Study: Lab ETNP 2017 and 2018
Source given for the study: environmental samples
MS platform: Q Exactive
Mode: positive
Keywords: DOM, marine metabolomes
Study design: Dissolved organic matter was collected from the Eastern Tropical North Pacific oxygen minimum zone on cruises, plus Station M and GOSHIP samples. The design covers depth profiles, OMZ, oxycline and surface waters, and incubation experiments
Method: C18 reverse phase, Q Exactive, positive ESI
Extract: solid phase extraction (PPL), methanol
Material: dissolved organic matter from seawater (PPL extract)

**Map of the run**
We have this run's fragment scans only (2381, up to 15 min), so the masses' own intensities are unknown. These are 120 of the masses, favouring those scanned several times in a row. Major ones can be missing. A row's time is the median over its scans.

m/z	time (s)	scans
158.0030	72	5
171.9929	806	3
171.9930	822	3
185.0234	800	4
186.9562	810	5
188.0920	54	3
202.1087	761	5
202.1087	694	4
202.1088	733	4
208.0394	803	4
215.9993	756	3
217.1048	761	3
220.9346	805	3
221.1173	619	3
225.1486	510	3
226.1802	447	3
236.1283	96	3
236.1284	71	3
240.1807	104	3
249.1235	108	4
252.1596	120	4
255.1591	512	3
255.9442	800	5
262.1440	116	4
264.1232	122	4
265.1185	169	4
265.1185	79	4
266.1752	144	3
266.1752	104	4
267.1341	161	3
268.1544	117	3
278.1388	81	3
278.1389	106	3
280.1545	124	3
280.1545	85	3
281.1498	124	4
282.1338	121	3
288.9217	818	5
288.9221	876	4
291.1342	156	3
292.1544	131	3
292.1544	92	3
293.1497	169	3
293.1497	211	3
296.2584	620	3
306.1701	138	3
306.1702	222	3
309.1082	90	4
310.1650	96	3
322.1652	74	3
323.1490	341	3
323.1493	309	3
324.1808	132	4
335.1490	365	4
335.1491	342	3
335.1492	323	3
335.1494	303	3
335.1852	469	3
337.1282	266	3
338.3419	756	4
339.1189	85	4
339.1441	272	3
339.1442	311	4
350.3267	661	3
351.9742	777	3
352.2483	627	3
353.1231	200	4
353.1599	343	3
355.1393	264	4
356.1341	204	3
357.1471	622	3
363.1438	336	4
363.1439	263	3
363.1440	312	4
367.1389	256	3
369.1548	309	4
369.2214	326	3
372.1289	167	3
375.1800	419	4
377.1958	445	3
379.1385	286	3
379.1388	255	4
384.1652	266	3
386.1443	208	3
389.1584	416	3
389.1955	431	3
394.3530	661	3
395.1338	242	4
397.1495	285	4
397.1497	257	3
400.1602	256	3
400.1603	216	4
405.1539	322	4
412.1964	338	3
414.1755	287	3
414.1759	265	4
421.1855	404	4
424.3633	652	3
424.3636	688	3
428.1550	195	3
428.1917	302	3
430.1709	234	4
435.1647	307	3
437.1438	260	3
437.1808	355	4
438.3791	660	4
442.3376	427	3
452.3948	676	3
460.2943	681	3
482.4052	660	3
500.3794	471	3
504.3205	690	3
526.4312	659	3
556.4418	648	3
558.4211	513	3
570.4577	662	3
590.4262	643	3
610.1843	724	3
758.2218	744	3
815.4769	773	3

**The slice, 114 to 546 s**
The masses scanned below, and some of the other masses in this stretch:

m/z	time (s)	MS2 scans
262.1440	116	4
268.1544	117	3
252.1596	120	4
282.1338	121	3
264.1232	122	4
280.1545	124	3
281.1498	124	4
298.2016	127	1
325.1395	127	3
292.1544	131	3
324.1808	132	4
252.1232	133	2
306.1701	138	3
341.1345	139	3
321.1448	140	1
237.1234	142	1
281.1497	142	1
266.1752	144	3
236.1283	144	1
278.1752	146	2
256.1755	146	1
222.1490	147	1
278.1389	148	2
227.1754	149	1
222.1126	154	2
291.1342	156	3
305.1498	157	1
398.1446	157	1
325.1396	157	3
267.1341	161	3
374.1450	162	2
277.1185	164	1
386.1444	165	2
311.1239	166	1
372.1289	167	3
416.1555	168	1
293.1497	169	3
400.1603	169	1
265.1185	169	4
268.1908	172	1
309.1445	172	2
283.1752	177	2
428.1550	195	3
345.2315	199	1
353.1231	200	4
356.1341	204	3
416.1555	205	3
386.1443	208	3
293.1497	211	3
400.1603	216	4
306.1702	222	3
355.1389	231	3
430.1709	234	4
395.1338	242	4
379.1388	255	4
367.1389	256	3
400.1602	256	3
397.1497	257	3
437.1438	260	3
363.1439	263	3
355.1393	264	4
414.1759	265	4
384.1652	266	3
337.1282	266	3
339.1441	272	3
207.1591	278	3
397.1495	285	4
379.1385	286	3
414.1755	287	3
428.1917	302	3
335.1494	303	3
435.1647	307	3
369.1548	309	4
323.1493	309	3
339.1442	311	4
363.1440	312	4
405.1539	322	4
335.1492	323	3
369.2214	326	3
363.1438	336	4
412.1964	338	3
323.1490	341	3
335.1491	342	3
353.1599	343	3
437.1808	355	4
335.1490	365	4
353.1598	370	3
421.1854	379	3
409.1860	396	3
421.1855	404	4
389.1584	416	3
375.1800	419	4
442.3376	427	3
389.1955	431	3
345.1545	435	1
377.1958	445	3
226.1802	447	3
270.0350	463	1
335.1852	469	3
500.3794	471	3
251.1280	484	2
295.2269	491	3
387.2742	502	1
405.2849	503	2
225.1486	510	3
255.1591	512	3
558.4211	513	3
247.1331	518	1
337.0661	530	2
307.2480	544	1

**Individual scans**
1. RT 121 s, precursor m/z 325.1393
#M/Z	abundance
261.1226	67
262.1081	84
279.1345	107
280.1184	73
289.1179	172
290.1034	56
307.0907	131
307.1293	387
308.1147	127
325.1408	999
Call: Composition C15H21N2O6+; not identified further. Confidence 0.99.
Fragment ions:
261.1226 C14H17N2O3+ (CH2O2 + H2O lost)
262.1081 C14H16NO4+ (CH5NO2 lost)
279.1345 C14H19N2O4+ (CH2O2 lost)
280.1184 C14H18NO5+ (CH3NO lost)
289.1179 C15H17N2O4+ (2 H2O lost)
290.1034 C15H16NO5+ (H2O + NH3 lost)
307.1293 C15H19N2O5+ (H2O lost)
325.1408 precursor

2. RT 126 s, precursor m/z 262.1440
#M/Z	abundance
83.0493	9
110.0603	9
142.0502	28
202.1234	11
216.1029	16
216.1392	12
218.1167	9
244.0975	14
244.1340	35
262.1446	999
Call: Composition C15H20NO3+; not identified further. Confidence 0.98.
Fragment ions:
83.0493 C5H7O+ (C10H13NO2 lost)
110.0603 C6H8NO+ (C9H12O2 lost)
142.0502 C6H8NO3+ (C9H12 lost)
202.1234 C13H16NO+ (C2H4O2 lost)
216.1029 C13H14NO2+ (C2H6O lost)
216.1392 C14H18NO+ (CH2O2 lost)
244.1340 C15H18NO2+ (H2O lost)
262.1446 precursor
Possible structures for C15H19NO3 [M+H]+ (probability):
O=C1CC2C(=CO1)CCN1C(=O)CC3CCCCC321 0.30
4-oxo-4-(4-pentylanilino)but-2-enoic acid, CCCCCc1ccc(NC(=O)C=CC(=O)O)cc1 0.13
O=C1C=C2CCN3C(=O)CC4CCCCC43C2CO1 0.05
O=CC1=CN2C(c3ccoc3)CCC(CO)C2CC1 0.03
other 0.49

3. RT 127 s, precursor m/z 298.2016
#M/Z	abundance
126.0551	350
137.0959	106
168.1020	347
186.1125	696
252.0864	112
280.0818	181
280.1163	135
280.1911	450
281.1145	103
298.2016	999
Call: Composition C16H28NO4+; not identified further. Confidence 1.00.
Fragment ions:
126.0551 C6H8NO2+ (C10H20O2 lost)
137.0959 C9H13O+ (C7H15NO3 lost)
168.1020 C9H14NO2+ (C7H14O2 lost)
186.1125 C9H16NO3+ (C7H12O lost)
280.1911 C16H26NO3+ (H2O lost)
298.2016 precursor

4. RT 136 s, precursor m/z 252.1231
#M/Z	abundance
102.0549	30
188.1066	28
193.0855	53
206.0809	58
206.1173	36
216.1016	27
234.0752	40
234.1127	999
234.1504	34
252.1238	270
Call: Ion C13H18NO4+, likely [M+H]+ of C13H17NO4; structure open. Confidence 0.89.
Fragment ions:
193.0855 C11H13O3+ (C2H5NO lost)
206.0809 C11H12NO3+ (C2H6O lost)
234.1127 C13H16NO3+ (H2O lost)
252.1238 precursor

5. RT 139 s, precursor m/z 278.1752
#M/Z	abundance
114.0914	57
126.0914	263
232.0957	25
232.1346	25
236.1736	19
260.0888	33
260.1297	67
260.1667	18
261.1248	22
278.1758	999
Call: Composition C16H24NO3+; not identified further. Confidence 0.99.
Fragment ions:
114.0914 C6H12NO+ (C10H12O2 lost)
126.0914 C7H12NO+ (C9H12O2 lost)
278.1758 precursor

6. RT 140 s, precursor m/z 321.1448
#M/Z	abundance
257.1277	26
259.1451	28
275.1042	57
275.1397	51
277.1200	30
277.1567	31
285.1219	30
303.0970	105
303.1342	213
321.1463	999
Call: Composition C16H21N2O5+; not identified further. Confidence 0.98.
Fragment ions:
257.1277 C15H17N2O2+ (CH2O2 + H2O lost)
259.1451 C15H19N2O2+ (CH2O3 lost)
275.1397 C15H19N2O3+ (CH2O2 lost)
303.1342 C16H19N2O4+ (H2O lost)
321.1463 precursor

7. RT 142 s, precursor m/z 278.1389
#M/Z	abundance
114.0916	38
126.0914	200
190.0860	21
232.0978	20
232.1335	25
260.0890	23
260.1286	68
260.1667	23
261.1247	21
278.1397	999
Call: Composition C15H20NO4+; not identified further. Confidence 1.00.
Fragment ions:
114.0916 C6H12NO+ (C9H8O3 lost)
126.0914 C7H12NO+ (C8H8O3 lost)
190.0860 C11H12NO2+ (C4H8O2 lost)
232.0978 C13H14NO3+ (C2H6O lost)
232.1335 C14H18NO2+ (CH2O2 lost)
260.1286 C15H18NO3+ (H2O lost)
278.1397 precursor

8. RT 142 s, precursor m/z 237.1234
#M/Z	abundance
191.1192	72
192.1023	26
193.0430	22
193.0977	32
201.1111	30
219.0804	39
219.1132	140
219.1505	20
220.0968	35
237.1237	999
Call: Composition C12H17N2O3+; not identified further. Confidence 1.00.
Fragment ions:
192.1023 C11H14NO2+ (CH3NO lost)
193.0977 C10H13N2O2+ (C2H4O lost)
219.1132 C12H15N2O2+ (H2O lost)
220.0968 C12H14NO3+ (NH3 lost)
237.1237 precursor

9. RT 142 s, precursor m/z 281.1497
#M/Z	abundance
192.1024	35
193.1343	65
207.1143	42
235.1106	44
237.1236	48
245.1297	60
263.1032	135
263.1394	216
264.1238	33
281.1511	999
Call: Composition C14H21N2O4+; not identified further. Confidence 0.97.
Fragment ions:
192.1024 C11H14NO2+ (C3H7NO2 lost)
193.1343 C11H17N2O+ (C3H4O3 lost)
237.1236 C12H17N2O3+ (C2H4O lost)
263.1394 C14H19N2O3+ (H2O lost)
264.1238 C14H18NO4+ (NH3 lost)
281.1511 precursor

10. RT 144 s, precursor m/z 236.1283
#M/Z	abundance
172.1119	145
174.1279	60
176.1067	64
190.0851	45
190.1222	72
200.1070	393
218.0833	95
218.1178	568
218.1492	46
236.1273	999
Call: Ion C13H18NO3+, likely [M+H]+ of C13H17NO3; structure open. Confidence 0.92.
Fragment ions:
172.1119 C12H14N+ (CH2O2 + H2O lost)
174.1279 C12H16N+ (CH2O3 lost)
176.1067 C11H14NO+ (C2H4O2 lost)
190.1222 C12H16NO+ (CH2O2 lost)
200.1070 C13H14NO+ (2 H2O lost)
218.1178 C13H16NO2+ (H2O lost)
236.1273 precursor
Possible structures for C13H17NO3 [M+H]+ (probability):
Virosine B, O=C1C=C2CC3C(O)CC2(O1)C1CCCCN31 0.08
O=C1C=C2CC(O)C3CC2(O1)C1CCCCN31 0.04
other 0.88

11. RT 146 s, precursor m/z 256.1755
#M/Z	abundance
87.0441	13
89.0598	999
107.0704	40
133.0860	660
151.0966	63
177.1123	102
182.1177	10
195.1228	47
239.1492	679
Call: C10H22O6, seen as [M+NH4]+; assigned to pentaethylene glycol, OCCOCCOCCOCCOCCO. Confidence 0.91. Likely class: Organooxygen compounds.
Fragment ions:
89.0598 C4H9O2+ (*CCOCCO)
107.0704 C4H11O3+ (*OCCOCCO)
133.0860 C6H13O3+ (*CCOCCOCCO)
151.0966 C6H15O4+ (*OCCOCCOCCO)
177.1123 C8H17O4+ (*CCOCCOCCOCCO)
195.1228 C8H19O5+ (*OCCOCCOCCOCCO)
239.1492 C10H23O6+ (NH3 lost)
Possible structures for C10H22O6 [M+NH4]+ (probability):
pentaethylene glycol, OCCOCCOCCOCCOCCO 0.91
other 0.09

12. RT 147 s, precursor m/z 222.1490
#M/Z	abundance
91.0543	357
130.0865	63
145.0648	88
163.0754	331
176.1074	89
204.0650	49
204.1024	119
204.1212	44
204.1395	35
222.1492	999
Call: Composition C13H20NO2+; not identified further. Confidence 1.00.
Fragment ions:
91.0543 C7H7+ (C6H13NO2 lost)
130.0865 C6H12NO2+ (C7H8 lost)
145.0648 C10H9O+
163.0754 C10H11O2+ (C3H9N lost)
176.1074 C11H14NO+ (C2H6O lost)
222.1492 precursor

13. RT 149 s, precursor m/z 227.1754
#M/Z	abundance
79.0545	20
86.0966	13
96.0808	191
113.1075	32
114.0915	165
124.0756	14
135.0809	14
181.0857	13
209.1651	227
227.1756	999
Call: Composition C12H23N2O2+; not identified further. Confidence 1.00.
Fragment ions:
79.0545 C6H7+ (C6H16N2O2 lost)
86.0966 C5H12N+ (C7H11NO2 lost)
96.0808 C6H10N+ (C6H13NO2 lost)
113.1075 C6H13N2+ (C6H10O2 lost)
114.0915 C6H12NO+ (C6H11NO lost)
124.0756 C7H10NO+ (C5H13NO lost)
135.0809 C9H11O+
209.1651 C12H21N2O+ (H2O lost)
227.1756 precursor

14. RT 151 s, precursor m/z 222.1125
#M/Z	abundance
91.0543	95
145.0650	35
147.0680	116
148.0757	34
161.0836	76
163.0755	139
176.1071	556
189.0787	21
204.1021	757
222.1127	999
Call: Composition C12H16NO3+; not identified further. Confidence 1.00.
Fragment ions:
91.0543 C7H7+ (C5H9NO3 lost)
145.0650 C10H9O+ (C2H7NO2 lost)
147.0680 C9H9NO+•
148.0757 C9H10NO+ (C3H6O2 lost)
161.0836 C10H11NO+•
163.0755 C10H11O2+ (C2H5NO lost)
176.1071 C11H14NO+ (CH2O2 lost)
204.1021 C12H14NO2+ (H2O lost)
222.1127 precursor

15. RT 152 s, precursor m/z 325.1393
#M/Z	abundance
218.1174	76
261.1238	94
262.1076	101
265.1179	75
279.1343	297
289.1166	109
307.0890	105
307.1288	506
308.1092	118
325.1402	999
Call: Composition C15H21N2O6+; not identified further. Confidence 0.99.
Fragment ions:
218.1174 C13H16NO2+ (C2H5NO4 lost)
261.1238 C14H17N2O3+ (CH2O2 + H2O lost)
262.1076 C14H16NO4+ (CH5NO2 lost)
265.1179 C13H17N2O4+ (C2H4O2 lost)
279.1343 C14H19N2O4+ (CH2O2 lost)
307.1288 C15H19N2O5+ (H2O lost)
325.1402 precursor

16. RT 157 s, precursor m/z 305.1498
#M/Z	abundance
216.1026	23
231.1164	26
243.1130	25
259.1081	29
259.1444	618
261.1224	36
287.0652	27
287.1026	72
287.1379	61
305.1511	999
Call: Composition C16H21N2O4+; not identified further. Confidence 1.00.
Fragment ions:
259.1081 C14H15N2O3+ (C2H6O lost)
259.1444 C15H19N2O2+ (CH2O2 lost)
305.1511 precursor

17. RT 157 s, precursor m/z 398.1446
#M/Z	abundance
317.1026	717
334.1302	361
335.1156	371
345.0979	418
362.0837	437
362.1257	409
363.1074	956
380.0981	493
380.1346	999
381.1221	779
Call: Composition C18H24NO9+; not identified further. Confidence 0.97.
Fragment ions:
317.1026 C17H17O6+
345.0979 C18H17O7+ (2 H2O + NH3 lost)
363.1074 C18H19O8+ (H2O + NH3 lost)
380.1346 C18H22NO8+ (H2O lost)

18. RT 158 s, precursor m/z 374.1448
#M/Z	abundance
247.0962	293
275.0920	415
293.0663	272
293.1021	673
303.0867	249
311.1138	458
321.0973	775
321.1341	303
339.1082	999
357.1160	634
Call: Ion C16H24NO9+, likely [M+NH4]+ of C16H20O9; structure open. Confidence 0.97.
Fragment ions:
247.0962 C14H15O4+
275.0920 C15H15O5+
293.0663 C14H13O7+
293.1021 C15H17O6+
303.0867 C16H15O6+
311.1138 C15H19O7+ (CH5NO2 lost)
321.0973 C16H17O7+ (2 H2O + NH3 lost)
339.1082 C16H19O8+ (H2O + NH3 lost)

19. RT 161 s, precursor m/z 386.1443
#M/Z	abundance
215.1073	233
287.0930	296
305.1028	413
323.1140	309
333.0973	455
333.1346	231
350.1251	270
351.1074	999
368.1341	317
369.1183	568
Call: Composition C17H24NO9+; not identified further. Confidence 1.00.
Fragment ions:
215.1073 C14H15O2+ (C3H9NO7 lost)
305.1028 C16H17O6+
333.0973 C17H17O7+ (2 H2O + NH3 lost)
351.1074 C17H19O8+ (H2O + NH3 lost)
368.1341 C17H22NO8+ (H2O lost)
369.1183 C17H21O9+ (NH3 lost)

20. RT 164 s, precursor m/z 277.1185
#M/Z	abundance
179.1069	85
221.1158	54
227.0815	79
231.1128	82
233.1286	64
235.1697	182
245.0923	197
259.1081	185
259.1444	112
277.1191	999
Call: Composition C14H17N2O4+; not identified further. Confidence 1.00.
Fragment ions:
179.1069 C11H15O2+ (C3H2N2O2 lost)
227.0815 C13H11N2O2+
231.1128 C13H15N2O2+ (CH2O2 lost)
233.1286 C13H17N2O2+ (CO2 lost)
245.0923 C13H13N2O3+ (CH4O lost)
259.1081 C14H15N2O3+ (H2O lost)
277.1191 precursor

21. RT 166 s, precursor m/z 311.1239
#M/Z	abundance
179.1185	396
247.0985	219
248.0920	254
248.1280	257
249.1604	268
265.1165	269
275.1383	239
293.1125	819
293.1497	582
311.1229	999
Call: Composition C14H19N2O6+; not identified further. Confidence 0.97.
Fragment ions:
179.1185 C10H15N2O+ (C4H4O5 lost)
248.0920 C13H14NO4+ (CH5NO2 lost)
293.1125 C14H17N2O5+ (H2O lost)
311.1229 precursor

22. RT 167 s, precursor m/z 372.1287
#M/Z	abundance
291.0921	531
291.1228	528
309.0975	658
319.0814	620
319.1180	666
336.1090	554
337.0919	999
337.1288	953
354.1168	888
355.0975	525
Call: Composition C16H22NO9+; not identified further. Confidence 1.00.
Fragment ions:
309.0975 C15H17O7+ (CH5NO2 lost)
319.0814 C16H15O7+ (2 H2O + NH3 lost)
336.1090 C16H18NO7+ (2 H2O lost)
337.0919 C16H17O8+ (H2O + NH3 lost)

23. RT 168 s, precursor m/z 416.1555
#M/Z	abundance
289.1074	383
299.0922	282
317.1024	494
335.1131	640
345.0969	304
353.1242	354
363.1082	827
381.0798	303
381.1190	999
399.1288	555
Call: Ion C18H26NO10+, likely [M+NH4]+ of C18H22O10; structure open. Confidence 0.96.
Fragment ions:
289.1074 C16H17O5+
299.0922 C17H15O5+
317.1024 C17H17O6+
335.1131 C17H19O7+
345.0969 C18H17O7+
353.1242 C17H21O8+ (CH5NO2 lost)
363.1082 C18H19O8+ (2 H2O + NH3 lost)
381.1190 C18H21O9+ (H2O + NH3 lost)
399.1288 C18H23O10+ (NH3 lost)

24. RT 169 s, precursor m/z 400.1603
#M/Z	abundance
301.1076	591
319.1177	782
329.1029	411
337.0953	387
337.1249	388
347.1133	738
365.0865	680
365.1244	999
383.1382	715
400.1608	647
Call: Composition C18H26NO9+; not identified further. Confidence 1.00.
Fragment ions:
301.1076 C17H17O5+
319.1177 C17H19O6+
329.1029 C18H17O6+
347.1133 C18H19O7+ (2 H2O + NH3 lost)
365.1244 C18H21O8+ (H2O + NH3 lost)
400.1608 precursor

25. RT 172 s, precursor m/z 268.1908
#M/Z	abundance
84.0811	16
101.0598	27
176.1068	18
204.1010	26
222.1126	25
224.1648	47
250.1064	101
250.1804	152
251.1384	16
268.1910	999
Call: Composition C15H26NO3+; not identified further. Confidence 0.97.
Fragment ions:
84.0811 C5H10N+ (C10H16O3 lost)
101.0598 C5H9O2+ (C10H17NO lost)
224.1648 C13H22NO2+ (C2H4O lost)
250.1804 C15H24NO2+ (H2O lost)
268.1910 precursor

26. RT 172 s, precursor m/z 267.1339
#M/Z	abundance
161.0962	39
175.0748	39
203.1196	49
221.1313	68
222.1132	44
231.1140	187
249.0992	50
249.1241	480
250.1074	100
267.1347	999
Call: Ion C13H19N2O4+, likely [M+H]+ of C13H18N2O4; structure open. Confidence 0.76.
Fragment ions:
161.0962 C11H13O+ (C2H6N2O3 lost)
175.0748 C11H11O2+ (C2H8N2O2 lost)
222.1132 C12H16NO3+ (CH3NO lost)
231.1140 C13H15N2O2+ (2 H2O lost)
249.0992 C13H15NO4+•
249.1241 C13H17N2O3+ (H2O lost)
250.1074 C13H16NO4+ (NH3 lost)
267.1347 precursor

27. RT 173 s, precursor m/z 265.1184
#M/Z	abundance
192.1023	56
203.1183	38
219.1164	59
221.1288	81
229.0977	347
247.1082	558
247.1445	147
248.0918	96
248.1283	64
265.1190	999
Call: Composition C13H17N2O4+; not identified further. Confidence 0.99.
Fragment ions:
192.1023 C11H14NO2+ (C2H3NO2 lost)
203.1183 C12H15N2O+ (CH2O3 lost)
221.1288 C12H17N2O2+ (CO2 lost)
229.0977 C13H13N2O2+ (2 H2O lost)
247.1082 C13H15N2O3+ (H2O lost)
248.0918 C13H14NO4+ (NH3 lost)
265.1190 precursor

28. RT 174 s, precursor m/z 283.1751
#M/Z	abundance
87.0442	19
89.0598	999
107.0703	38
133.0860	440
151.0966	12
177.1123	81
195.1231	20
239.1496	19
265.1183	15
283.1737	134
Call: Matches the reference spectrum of Hexaethylene glycol. Formula C12H26O7, ion [M+H]+, structure OCCOCCOCCOCCOCCOCCO. Compound class: Organic oxygen compounds > Organooxygen compounds.
Fragment ions:
87.0442 C4H7O2+
89.0598 C4H9O2+ (*CCOCCO)
133.0860 C6H13O3+ (*CCOCCOCCO)
151.0966 C6H15O4+ (*OCCOCCOCCO)
177.1123 C8H17O4+ (*CCOCCOCCOCCO)
195.1231 C8H19O5+ (*OCCOCCOCCOCCO)
239.1496 C10H23O6+ (C2H4O lost)
283.1737 precursor

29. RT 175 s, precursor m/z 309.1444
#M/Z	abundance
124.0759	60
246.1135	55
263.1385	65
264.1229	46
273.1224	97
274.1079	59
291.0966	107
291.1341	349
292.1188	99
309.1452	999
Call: Composition C15H21N2O5+; not identified further. Confidence 0.99.
Fragment ions:
124.0759 C7H10NO+ (C8H11NO4 lost)
246.1135 C14H16NO3+ (CH5NO2 lost)
263.1385 C14H19N2O3+ (CH2O2 lost)
264.1229 C14H18NO4+ (CH3NO lost)
274.1079 C15H16NO4+ (H2O + NH3 lost)
291.1341 C15H19N2O4+ (H2O lost)
292.1188 C15H18NO5+ (NH3 lost)
309.1452 precursor

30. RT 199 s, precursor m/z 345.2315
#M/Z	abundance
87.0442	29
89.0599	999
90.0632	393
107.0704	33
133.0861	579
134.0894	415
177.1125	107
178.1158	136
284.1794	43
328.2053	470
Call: Likely heptaethylene glycol, OCCOCCOCCOCCOCCOCCOCCO (C14H30O8, [M+NH4]+). Confidence 0.89. Likely class: Organooxygen compounds. The selected precursor is its M+1 isotope peak.

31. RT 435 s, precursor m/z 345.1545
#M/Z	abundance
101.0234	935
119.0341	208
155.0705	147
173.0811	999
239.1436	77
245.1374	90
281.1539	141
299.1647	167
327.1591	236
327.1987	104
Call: Best ion formula, uncertain: C16H25O8+. Confidence 0.81.
Fragment ions:
101.0234 C4H5O3+
119.0341 C4H7O4+
155.0705 C8H11O3+ (C8H14O5 lost)
173.0811 C8H13O4+ (C8H12O4 lost)

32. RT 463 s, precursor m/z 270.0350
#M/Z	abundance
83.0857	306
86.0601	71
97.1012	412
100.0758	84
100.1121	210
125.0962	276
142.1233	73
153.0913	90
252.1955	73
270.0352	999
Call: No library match. Ranked ion formulas (unconfirmed): C12H13ClNO2S+ 0.90. Top candidate: [M+H]+ of C12H12ClNO2S. If C12H13ClNO2S+: fragments: 100.0758 C5H10NO+, 86.0601 C4H8NO+, 83.0857 C6H11+.

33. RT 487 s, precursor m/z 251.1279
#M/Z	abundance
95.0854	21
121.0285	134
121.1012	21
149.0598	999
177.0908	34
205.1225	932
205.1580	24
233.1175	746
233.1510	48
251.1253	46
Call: Composition C14H19O4+; not identified further. Confidence 1.00. Likely class: Organooxygen compounds. Possibly formed in the source.
Fragment ions:
121.0285 C7H5O2+ (C7H14O2 lost)
149.0598 C9H9O2+ (C5H10O2 lost)
205.1225 C13H17O2+ (CH2O2 lost)
233.1175 C14H17O3+ (H2O lost)
251.1253 precursor

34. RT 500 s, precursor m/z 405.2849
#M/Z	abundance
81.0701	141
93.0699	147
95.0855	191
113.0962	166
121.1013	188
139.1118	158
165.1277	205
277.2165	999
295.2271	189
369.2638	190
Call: Tentatively the lipid MG 18:1;O3 (C21H40O7, [M+H]+). Confidence 0.54.
Fragment ions:
81.0701 C6H9+
93.0699 C7H9+
95.0855 C7H11+
113.0962 C7H13O+
121.1013 C9H13+
139.1118 C9H15O+
165.1277 C11H17O+
277.2165 C18H29O2+
295.2271 C18H31O3+
369.2638 C21H37O5+ (2 H2O lost)

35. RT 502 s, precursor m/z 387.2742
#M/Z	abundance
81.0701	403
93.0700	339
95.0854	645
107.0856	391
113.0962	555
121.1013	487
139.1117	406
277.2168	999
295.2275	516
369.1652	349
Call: Appears at about the same time as scan 34, and together they fit one molecule, C21H40O7, as [M+H]+ there and [M+H-H2O]+ here. The ion is then C21H39O6+.
Fragment ions:
81.0701 C6H9+
93.0700 C7H9+
95.0854 C7H11+
107.0856 C8H11+
113.0962 C7H13O+
121.1013 C9H13+
139.1117 C9H15O+
277.2168 C18H29O2+
295.2275 C18H31O3+ (C3H8O3 lost)

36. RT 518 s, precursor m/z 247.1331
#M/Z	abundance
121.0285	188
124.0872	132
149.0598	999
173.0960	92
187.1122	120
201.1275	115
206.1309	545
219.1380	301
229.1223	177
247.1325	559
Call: Composition C15H19O3+; not identified further. Confidence 1.00.
Fragment ions:
121.0285 C7H5O2+ (C8H14O lost)
149.0598 C9H9O2+ (C6H10O lost)
173.0960 C12H13O+ (C3H6O2 lost)
187.1122 C13H15O+ (C2H4O2 lost)
201.1275 C14H17O+ (CH2O2 lost)
206.1309 C13H18O2+•
219.1380 C14H19O2+ (CO lost)
229.1223 C15H17O2+ (H2O lost)
247.1325 precursor

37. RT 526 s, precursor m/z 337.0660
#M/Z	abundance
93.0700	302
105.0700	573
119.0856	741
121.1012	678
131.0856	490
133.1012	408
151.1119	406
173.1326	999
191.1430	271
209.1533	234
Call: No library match. Ranked ion formulas (unconfirmed): C14H18BrN4O+ 0.08. Low-mass fragments fit 133.1012 C10H13+, 131.0856 C10H11+, 121.1012 C9H13+, 119.0856 C9H11+, 105.0700 C8H9+, 93.0700 C7H9+.

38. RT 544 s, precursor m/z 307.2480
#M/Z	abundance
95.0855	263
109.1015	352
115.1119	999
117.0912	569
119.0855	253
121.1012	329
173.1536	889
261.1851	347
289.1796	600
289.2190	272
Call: Ion C16H35O5+, likely [M+H]+ of C16H34O5; structure open. Confidence 0.96. Likely class: Organooxygen compounds.
Fragment ions:
95.0855 C7H11+
109.1015 C8H13+
115.1119 C7H15O+ (C9H20O4 lost)
117.0912 C6H13O2+ (C10H22O3 lost)
119.0855 C9H11+
121.1012 C9H13+
173.1536 C10H21O2+ (C6H14O3 lost)
Possible structures for C16H34O5 [M+H]+ (probability):
CCCCOCC(C)OCC(C)OCC(C)OCC(C)O 0.09
2-[2-[2-(2-butoxypropoxy)propoxy]propoxy]propan-1-ol, CCCCOC(C)COC(C)COC(C)COC(C)CO 0.03
other 0.88

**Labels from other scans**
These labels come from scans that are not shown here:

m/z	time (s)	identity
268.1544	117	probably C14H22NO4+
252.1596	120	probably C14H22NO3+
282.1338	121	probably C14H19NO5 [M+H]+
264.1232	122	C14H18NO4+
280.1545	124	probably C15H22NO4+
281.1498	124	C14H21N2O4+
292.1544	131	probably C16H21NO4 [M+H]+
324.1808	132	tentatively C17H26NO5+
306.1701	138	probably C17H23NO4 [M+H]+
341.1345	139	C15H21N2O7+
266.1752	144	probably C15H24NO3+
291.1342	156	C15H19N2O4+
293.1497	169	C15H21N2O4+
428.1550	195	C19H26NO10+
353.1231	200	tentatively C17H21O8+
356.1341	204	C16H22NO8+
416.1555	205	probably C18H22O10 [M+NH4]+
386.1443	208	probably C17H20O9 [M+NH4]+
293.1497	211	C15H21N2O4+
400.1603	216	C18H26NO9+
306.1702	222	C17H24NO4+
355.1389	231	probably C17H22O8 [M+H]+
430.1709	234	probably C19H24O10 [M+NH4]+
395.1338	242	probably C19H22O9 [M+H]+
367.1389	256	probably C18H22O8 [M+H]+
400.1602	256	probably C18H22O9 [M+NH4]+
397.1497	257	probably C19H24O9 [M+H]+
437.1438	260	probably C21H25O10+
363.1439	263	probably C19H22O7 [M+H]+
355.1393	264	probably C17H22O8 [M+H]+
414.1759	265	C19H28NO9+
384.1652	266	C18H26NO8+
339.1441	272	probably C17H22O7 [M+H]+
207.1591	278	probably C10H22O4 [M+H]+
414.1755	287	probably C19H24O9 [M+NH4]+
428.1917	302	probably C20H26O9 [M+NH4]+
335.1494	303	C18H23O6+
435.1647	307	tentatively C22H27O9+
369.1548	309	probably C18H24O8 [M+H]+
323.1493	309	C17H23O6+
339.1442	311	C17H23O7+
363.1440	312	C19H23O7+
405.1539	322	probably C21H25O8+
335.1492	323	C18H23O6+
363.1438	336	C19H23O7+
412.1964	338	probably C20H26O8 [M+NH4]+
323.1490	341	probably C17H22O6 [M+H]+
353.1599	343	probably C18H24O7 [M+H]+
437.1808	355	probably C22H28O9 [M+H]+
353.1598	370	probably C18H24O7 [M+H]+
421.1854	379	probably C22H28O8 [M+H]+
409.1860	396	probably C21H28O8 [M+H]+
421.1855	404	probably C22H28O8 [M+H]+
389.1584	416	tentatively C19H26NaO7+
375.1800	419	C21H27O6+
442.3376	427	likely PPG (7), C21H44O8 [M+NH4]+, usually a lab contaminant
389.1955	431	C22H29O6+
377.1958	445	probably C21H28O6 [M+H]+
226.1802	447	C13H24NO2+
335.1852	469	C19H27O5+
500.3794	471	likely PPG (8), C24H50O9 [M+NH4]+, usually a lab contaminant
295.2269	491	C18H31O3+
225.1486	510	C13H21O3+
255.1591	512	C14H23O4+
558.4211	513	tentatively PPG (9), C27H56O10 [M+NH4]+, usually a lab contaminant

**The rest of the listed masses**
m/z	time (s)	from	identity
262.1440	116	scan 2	C15H20NO3+
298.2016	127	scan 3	C16H28NO4+
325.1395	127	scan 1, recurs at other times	C15H21N2O6+ (perhaps background, or a peak's tail)
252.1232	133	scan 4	probably C13H17NO4 [M+H]+
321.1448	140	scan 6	C16H21N2O5+
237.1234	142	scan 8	C12H17N2O3+
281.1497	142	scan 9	C14H21N2O4+
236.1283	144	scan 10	probably C13H17NO3 [M+H]+
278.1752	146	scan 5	C16H24NO3+
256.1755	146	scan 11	pentaethylene glycol, C10H22O6 [M+NH4]+, usually a lab contaminant
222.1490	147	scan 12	C13H20NO2+
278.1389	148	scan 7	C15H20NO4+
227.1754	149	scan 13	C12H23N2O2+
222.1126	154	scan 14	C12H16NO3+
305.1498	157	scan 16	C16H21N2O4+
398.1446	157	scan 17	C18H24NO9+
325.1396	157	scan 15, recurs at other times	C15H21N2O6+ (perhaps background, or a peak's tail)
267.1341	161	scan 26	probably C13H18N2O4 [M+H]+
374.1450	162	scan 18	probably C16H20O9 [M+NH4]+
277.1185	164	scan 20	C14H17N2O4+
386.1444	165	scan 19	C17H24NO9+
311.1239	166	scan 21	C14H19N2O6+
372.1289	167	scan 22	C16H22NO9+
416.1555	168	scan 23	probably C18H22O10 [M+NH4]+
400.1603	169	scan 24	C18H26NO9+
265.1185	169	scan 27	C13H17N2O4+
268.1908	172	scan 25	C15H26NO3+
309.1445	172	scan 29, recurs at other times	C15H21N2O5+ (perhaps background, or a peak's tail)
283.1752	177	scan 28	putatively Hexaethylene glycol, C12H26O7 [M+H]+, usually a lab contaminant
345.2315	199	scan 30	perhaps an isotope peak of C14H34NO8+
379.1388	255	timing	probably [M+H-H2O]+ of the molecule that gives 397.1497 (C19H24O9)
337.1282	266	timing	probably [M+H-H2O]+ of the molecule that gives 355.1393 (C17H22O8)
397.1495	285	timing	probably [M+H]+ of the molecule that gives 414.1755 (C19H24O9)
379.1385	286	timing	probably [M+H-H2O]+ of the molecule that gives 414.1755 (C19H24O9)
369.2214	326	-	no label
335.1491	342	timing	probably [M+H-H2O]+ of the molecule that gives 353.1599 (C18H24O7)
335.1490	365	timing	probably [M+H-H2O]+ of the molecule that gives 353.1598 (C18H24O7)
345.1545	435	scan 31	tentatively C16H25O8+
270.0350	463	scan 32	no label
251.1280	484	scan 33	C14H19O4+
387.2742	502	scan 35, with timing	probably [M+H-H2O]+ of the molecule that gives 405.2849 (tentatively MG 18:1;O3)
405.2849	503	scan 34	tentatively MG 18:1;O3, C21H40O7 [M+H]+
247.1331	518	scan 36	C15H19O3+
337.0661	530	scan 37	no label
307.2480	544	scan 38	probably C16H34O5 [M+H]+

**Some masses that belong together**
- At 257 s, 2 masses probably come from one molecule, C19H24O9: 397.1497 [M+H]+ and 379.1388 [M+H-H2O]+.
- At 264 s, 2 masses probably come from one molecule, C17H22O8: 355.1393 [M+H]+ and 337.1282 [M+H-H2O]+.
- At 287 s, 3 masses probably come from one molecule, C19H24O9: 414.1755 [M+NH4]+, 397.1495 [M+H]+ and 379.1385 [M+H-H2O]+.
- At 343 s, 2 masses probably come from one molecule, C18H24O7: 353.1599 [M+H]+ and 335.1491 [M+H-H2O]+.
- At 370 s, 2 masses probably come from one molecule, C18H24O7: 353.1598 [M+H]+ and 335.1490 [M+H-H2O]+.
- At 503 s, 2 masses probably come from one molecule, tentatively MG 18:1;O3 (C21H40O7): 405.2849 [M+H]+ and 387.2742 [M+H-H2O]+.